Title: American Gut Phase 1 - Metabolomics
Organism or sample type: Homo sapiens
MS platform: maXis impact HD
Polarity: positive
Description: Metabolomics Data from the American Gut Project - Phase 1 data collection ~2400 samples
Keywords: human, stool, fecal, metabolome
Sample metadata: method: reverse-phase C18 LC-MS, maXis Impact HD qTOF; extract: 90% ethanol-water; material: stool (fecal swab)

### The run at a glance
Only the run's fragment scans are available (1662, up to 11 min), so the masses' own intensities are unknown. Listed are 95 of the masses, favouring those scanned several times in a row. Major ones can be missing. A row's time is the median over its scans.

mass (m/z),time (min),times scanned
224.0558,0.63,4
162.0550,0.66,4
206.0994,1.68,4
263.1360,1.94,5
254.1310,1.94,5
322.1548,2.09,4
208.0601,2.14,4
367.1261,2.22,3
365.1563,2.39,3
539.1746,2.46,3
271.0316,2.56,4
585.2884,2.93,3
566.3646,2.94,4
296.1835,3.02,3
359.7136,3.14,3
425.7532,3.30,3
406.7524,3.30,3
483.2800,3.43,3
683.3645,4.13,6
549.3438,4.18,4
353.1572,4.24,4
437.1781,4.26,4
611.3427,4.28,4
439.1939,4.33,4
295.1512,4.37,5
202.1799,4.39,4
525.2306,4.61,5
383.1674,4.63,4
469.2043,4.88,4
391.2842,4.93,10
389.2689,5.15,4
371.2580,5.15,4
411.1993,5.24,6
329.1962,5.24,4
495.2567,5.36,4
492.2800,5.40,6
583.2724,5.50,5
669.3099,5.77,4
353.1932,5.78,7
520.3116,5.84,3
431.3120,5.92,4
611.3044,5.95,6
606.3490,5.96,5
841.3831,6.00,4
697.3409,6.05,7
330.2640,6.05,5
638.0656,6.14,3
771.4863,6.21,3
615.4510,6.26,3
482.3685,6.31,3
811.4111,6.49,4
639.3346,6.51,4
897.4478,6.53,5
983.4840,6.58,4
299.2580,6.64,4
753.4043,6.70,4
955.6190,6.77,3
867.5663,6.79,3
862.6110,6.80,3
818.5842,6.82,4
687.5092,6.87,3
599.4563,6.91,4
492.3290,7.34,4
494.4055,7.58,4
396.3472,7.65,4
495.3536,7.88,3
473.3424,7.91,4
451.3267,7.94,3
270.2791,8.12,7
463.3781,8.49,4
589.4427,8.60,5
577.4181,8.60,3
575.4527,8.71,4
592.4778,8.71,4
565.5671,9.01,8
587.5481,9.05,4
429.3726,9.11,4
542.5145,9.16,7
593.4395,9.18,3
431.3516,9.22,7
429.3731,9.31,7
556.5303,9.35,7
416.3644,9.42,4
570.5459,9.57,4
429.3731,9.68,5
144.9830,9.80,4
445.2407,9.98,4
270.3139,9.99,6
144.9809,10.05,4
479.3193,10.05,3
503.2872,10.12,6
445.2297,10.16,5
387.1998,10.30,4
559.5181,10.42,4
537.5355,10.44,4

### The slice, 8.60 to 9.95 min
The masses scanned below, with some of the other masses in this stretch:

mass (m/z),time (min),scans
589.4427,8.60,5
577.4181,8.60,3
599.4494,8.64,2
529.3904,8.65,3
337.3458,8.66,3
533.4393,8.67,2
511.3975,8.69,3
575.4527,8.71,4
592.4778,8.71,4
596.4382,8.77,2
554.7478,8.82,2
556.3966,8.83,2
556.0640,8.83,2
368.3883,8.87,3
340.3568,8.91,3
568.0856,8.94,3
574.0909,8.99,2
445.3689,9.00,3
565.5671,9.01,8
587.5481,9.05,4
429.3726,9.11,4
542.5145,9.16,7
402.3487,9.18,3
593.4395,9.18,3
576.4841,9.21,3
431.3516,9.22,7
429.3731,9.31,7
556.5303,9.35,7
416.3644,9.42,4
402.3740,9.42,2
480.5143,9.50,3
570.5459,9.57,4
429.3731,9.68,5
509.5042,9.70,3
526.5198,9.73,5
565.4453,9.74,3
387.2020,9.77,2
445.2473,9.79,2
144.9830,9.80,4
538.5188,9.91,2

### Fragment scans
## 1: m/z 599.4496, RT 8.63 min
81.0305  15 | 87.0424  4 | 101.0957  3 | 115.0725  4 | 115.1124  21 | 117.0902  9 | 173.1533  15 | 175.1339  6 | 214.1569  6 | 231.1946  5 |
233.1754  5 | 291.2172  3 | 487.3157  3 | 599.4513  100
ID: Tentative composition C32H64NaO8+. Another ion of the same compound would help confirm this.
Peaks:
- 81.0305: C3H6NaO+
- 101.0957: C6H13O+
- 115.1124: C7H15O+
- 117.0902: C6H13O2+
- 173.1533: C10H21O2+
- 231.1946: C13H27O3+
- 233.1754: C12H25O4+
- 291.2172: C15H31O5+
- 599.4513: C32H64NaO8+ precursor

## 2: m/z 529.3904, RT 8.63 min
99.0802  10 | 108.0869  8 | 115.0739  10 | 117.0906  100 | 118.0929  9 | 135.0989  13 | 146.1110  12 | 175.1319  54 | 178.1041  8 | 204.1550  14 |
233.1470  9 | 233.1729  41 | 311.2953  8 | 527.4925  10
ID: Tentative composition C33H53O5+. A better scan would help confirm this.
Peaks:
- 99.0802: C6H11O+
- 117.0906: C6H13O2+
- 175.1319: C9H19O3+
- 233.1729: C12H25O4+
- 311.2953: C20H39O2+

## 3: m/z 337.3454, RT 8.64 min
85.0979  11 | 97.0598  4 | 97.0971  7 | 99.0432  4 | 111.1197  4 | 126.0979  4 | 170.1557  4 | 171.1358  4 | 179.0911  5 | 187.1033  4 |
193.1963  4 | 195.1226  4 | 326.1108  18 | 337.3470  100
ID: Tentative composition C23H45O+. A better scan would help confirm this.

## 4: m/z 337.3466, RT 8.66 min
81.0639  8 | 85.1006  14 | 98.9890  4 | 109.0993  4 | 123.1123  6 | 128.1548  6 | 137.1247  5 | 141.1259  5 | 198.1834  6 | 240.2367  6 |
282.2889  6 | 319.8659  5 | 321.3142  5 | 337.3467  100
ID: Tentative composition C23H45O+. A better scan would help confirm this.

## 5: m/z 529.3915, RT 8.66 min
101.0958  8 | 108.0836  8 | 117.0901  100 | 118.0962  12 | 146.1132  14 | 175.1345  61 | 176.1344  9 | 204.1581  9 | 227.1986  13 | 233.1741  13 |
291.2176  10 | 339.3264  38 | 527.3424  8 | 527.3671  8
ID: Tentative composition C33H53O5+. A better scan would help confirm this.
Peaks:
- 101.0958: C6H13O+
- 117.0901: C6H13O2+
- 233.1741: C12H25O4+
- 291.2176: C15H31O5+
- 339.3264: C22H43O2+ (C11H10O3 lost)

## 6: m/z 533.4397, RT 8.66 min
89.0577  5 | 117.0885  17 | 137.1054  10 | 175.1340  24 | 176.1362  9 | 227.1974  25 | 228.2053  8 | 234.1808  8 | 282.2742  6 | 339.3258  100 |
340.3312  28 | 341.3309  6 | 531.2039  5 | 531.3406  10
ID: The ion is C30H61O7+. A better scan would help confirm this.

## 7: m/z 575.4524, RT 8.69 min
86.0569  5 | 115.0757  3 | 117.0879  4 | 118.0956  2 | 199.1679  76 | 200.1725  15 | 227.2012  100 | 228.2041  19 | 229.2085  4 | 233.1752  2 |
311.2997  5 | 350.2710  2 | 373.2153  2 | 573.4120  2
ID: Tentative composition C32H63O8+. A better scan would help confirm this.
Peaks:
- 199.1679: C12H23O2+
- 227.2012: C14H27O2+

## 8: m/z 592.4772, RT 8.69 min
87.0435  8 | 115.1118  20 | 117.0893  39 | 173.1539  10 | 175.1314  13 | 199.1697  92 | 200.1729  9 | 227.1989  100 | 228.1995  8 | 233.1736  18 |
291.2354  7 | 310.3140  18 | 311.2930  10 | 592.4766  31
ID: Tentative composition C32H66NO8+. A better scan would help confirm this.
Peaks:
- 87.0435: C4H7O2+
- 115.1118: C7H15O+
- 173.1539: C10H21O2+
- 199.1697: C12H23O2+
- 227.1989: C14H27O2+
- 233.1736: C12H25O4+
- 311.2930: C20H39O2+
- 592.4766: C32H66NO8+ precursor

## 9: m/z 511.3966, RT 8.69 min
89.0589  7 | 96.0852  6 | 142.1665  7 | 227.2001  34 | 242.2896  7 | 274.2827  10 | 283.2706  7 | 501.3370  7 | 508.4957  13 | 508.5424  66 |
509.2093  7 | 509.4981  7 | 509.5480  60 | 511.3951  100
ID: Tentative composition C28H56NaO6+. A better scan would help confirm this. Some main peaks are unassigned, so the spectrum may be mixed.

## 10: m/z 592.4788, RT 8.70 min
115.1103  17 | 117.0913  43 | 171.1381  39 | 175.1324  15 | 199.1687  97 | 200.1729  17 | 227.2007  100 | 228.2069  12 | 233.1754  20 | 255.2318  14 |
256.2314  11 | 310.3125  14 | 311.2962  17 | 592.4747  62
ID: Tentative composition C32H66NO8+. Another ion of the same compound would help confirm this.
Peaks:
- 117.0913: C6H13O2+
- 171.1381: C10H19O2+
- 175.1324: C9H19O3+
- 199.1687: C12H23O2+
- 227.2007: C14H27O2+
- 233.1754: C12H25O4+
- 255.2318: C16H31O2+
- 592.4747: C32H66NO8+ precursor

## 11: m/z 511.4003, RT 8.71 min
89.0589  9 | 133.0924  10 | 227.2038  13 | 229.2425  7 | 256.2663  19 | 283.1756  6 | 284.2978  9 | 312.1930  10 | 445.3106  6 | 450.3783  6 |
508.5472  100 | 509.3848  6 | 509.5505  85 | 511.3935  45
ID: Tentative composition C28H56NaO6+. A better scan would help confirm this. Some main peaks are unassigned, so the spectrum may be mixed.

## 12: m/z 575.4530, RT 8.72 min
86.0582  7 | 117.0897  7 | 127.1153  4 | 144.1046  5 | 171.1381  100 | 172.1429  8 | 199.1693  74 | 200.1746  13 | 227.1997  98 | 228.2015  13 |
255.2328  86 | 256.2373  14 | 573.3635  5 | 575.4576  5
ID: Tentatively CCCCCCCCCCCC(=O)OCCOCCOCCOCCOCCOC(=O)CCCCCCCCC or a related isomer (C32H62O8, [M+H]+). Likely class: Glycerolipids.
Peaks:
- 171.1381: C10H19O2+
- 199.1693: C12H23O2+
- 227.1997: C14H27O2+
- 255.2328: C16H31O2+

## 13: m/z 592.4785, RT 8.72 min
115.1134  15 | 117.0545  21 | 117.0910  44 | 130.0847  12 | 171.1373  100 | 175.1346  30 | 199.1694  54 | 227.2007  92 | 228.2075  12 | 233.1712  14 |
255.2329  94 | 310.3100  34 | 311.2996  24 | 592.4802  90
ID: Comes out with scan 12, and together they fit one molecule, C32H62O8, as [M+H]+ there and [M+NH4]+ here. So this ion is probably C32H66NO8+.
Peaks:
- 117.0545: C5H9O3+
- 117.0910: C6H13O2+
- 171.1373: C10H19O2+
- 175.1346: C12H17N+•
- 199.1694: C12H23O2+
- 227.2007: C14H27O2+
- 255.2329: C16H31O2+
- 310.3100: C20H40NO+
- 592.4802: C32H66NO8+ precursor

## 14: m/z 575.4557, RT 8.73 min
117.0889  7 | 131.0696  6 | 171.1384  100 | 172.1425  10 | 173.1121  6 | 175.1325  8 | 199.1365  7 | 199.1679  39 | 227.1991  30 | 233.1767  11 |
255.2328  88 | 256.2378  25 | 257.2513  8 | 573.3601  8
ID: Tentative composition C32H63O8+.
Peaks:
- 131.0696: C6H11O3+
- 171.1384: C10H19O2+
- 175.1325: C9H19O3+
- 199.1679: C12H23O2+
- 227.1991: C14H27O2+
- 255.2328: C16H31O2+
Ranked candidates for C32H62O8 [M+H]+:
- CCCCCCCCCCCCCC(=O)OCCOCCOCCOCCOCCOC(=O)CCCCCCC (in silico): 0.16
- other: 0.84

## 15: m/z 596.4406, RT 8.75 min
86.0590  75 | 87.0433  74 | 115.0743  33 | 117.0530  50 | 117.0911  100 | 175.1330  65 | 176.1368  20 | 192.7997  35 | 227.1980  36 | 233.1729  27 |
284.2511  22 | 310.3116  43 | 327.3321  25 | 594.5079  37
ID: By mass alone: 117.0911 C6H13O2+, 87.0433 C4H7O2+, 86.0590 C4H8NO+.

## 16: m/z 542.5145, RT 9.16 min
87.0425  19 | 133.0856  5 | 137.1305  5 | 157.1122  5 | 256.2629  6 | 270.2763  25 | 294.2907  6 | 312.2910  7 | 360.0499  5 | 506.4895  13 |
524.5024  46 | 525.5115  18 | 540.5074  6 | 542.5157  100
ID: The ion is C33H68NO4+.
Peaks:
- 256.2629: C16H34NO+
- 312.2910: C19H38NO2+
- 506.4895: C33H64NO2+ (2 H2O lost)
- 524.5024: C33H66NO3+ (H2O lost)
- 542.5157: C33H68NO4+ precursor

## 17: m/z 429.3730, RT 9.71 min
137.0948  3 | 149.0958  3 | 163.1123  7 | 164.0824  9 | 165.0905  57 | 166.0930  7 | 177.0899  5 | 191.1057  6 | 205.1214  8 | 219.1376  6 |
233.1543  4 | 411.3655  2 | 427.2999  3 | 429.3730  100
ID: The ion is C29H49O2+. Likely class: Prenol lipids.
Peaks:
- 149.0958: C10H13O+
- 163.1123: C11H15O+
- 164.0824: C10H12O2+•
- 165.0905: C10H13O2+
- 177.0899: C11H13O2+
- 191.1057: C12H15O2+
- 205.1214: C13H17O2+
- 219.1376: C14H19O2+
- 233.1543: C15H21O2+ (C14H28 lost)
- 429.3730: C29H49O2+ precursor

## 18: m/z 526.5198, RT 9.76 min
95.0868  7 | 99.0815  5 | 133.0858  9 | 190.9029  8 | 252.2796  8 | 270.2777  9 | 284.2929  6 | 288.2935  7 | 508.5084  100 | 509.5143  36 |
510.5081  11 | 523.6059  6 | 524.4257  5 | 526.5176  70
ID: The ion is C33H68NO3+.
Peaks:
- 270.2777: C17H36NO+
- 284.2929: C18H38NO+
- 508.5084: C33H66NO2+ (H2O lost)
- 526.5176: C33H68NO3+ precursor

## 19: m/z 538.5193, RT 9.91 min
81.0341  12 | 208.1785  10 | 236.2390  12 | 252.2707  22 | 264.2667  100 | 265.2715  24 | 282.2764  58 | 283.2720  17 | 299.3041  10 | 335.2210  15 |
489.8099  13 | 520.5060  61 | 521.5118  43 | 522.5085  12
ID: Lipid: Cer 18:1;O2/16:0 (C34H67NO3, [M+H]+).
Peaks:
- 81.0341: C5H5O+
- 264.2667: C18H34N+
- 520.5060: C34H66NO2+ (H2O lost)

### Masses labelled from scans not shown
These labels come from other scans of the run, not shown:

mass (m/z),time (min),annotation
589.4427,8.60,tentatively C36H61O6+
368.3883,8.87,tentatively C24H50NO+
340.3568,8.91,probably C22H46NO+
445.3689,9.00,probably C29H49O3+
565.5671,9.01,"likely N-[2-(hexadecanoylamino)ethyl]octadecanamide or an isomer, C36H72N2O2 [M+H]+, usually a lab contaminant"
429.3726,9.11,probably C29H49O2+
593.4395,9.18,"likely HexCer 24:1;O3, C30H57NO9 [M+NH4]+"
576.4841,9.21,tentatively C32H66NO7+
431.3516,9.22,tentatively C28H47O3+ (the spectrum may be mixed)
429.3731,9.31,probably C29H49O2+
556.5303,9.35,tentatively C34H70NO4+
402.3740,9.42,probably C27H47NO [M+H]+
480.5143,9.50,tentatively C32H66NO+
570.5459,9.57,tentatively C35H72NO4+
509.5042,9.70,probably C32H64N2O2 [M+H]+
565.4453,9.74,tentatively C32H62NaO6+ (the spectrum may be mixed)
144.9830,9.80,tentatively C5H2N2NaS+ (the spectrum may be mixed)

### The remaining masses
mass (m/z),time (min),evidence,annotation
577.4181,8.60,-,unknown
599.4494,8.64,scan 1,tentatively C32H64NaO8+
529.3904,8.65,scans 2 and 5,tentatively C33H53O5+
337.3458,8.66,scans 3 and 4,tentatively C23H45O+
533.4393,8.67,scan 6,probably C30H61O7+
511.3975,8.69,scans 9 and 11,tentatively C28H56NaO6+ (the spectrum may be mixed)
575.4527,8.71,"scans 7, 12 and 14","tentatively CCCCCCCCCCCC(=O)OCCOCCOCCOCCOCCOC(=O)CCCCCCCCC or an isomer, C32H62O8 [M+H]+, usually a lab contaminant"
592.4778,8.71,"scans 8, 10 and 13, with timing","probably [M+NH4]+ of the molecule that gives 575.4527 (C32H62O8), usually a lab contaminant"
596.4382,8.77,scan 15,unknown
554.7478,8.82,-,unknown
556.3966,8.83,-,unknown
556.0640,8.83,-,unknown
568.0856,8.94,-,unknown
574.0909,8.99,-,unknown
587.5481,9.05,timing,"probably [M+Na]+ of the molecule that gives 565.5671 (likely N-[2-(hexadecanoylamino)ethyl]octadecanamide or an isomer), usually a lab contaminant"
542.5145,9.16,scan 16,C33H68NO4+
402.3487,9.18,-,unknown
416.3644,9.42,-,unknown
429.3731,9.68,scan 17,C29H49O2+
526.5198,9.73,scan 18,C33H68NO3+
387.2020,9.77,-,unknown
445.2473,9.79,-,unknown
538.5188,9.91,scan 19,"Cer 18:1;O2/16:0, C34H67NO3 [M+H]+"

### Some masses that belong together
- At 8.71 min, 2 masses probably come from one molecule, tentatively CCCCCCCCCCCC(=O)OCCOCCOCCOCCOCCOC(=O)CCCCCCCCC or an isomer (C32H62O8), usually a lab contaminant: 575.4527 [M+H]+ and 592.4778 [M+NH4]+.
- At 9.01 min, 2 masses probably come from one molecule, likely N-[2-(hexadecanoylamino)ethyl]octadecanamide or an isomer (C36H72N2O2), usually a lab contaminant: 565.5671 [M+H]+ and 587.5481 [M+Na]+.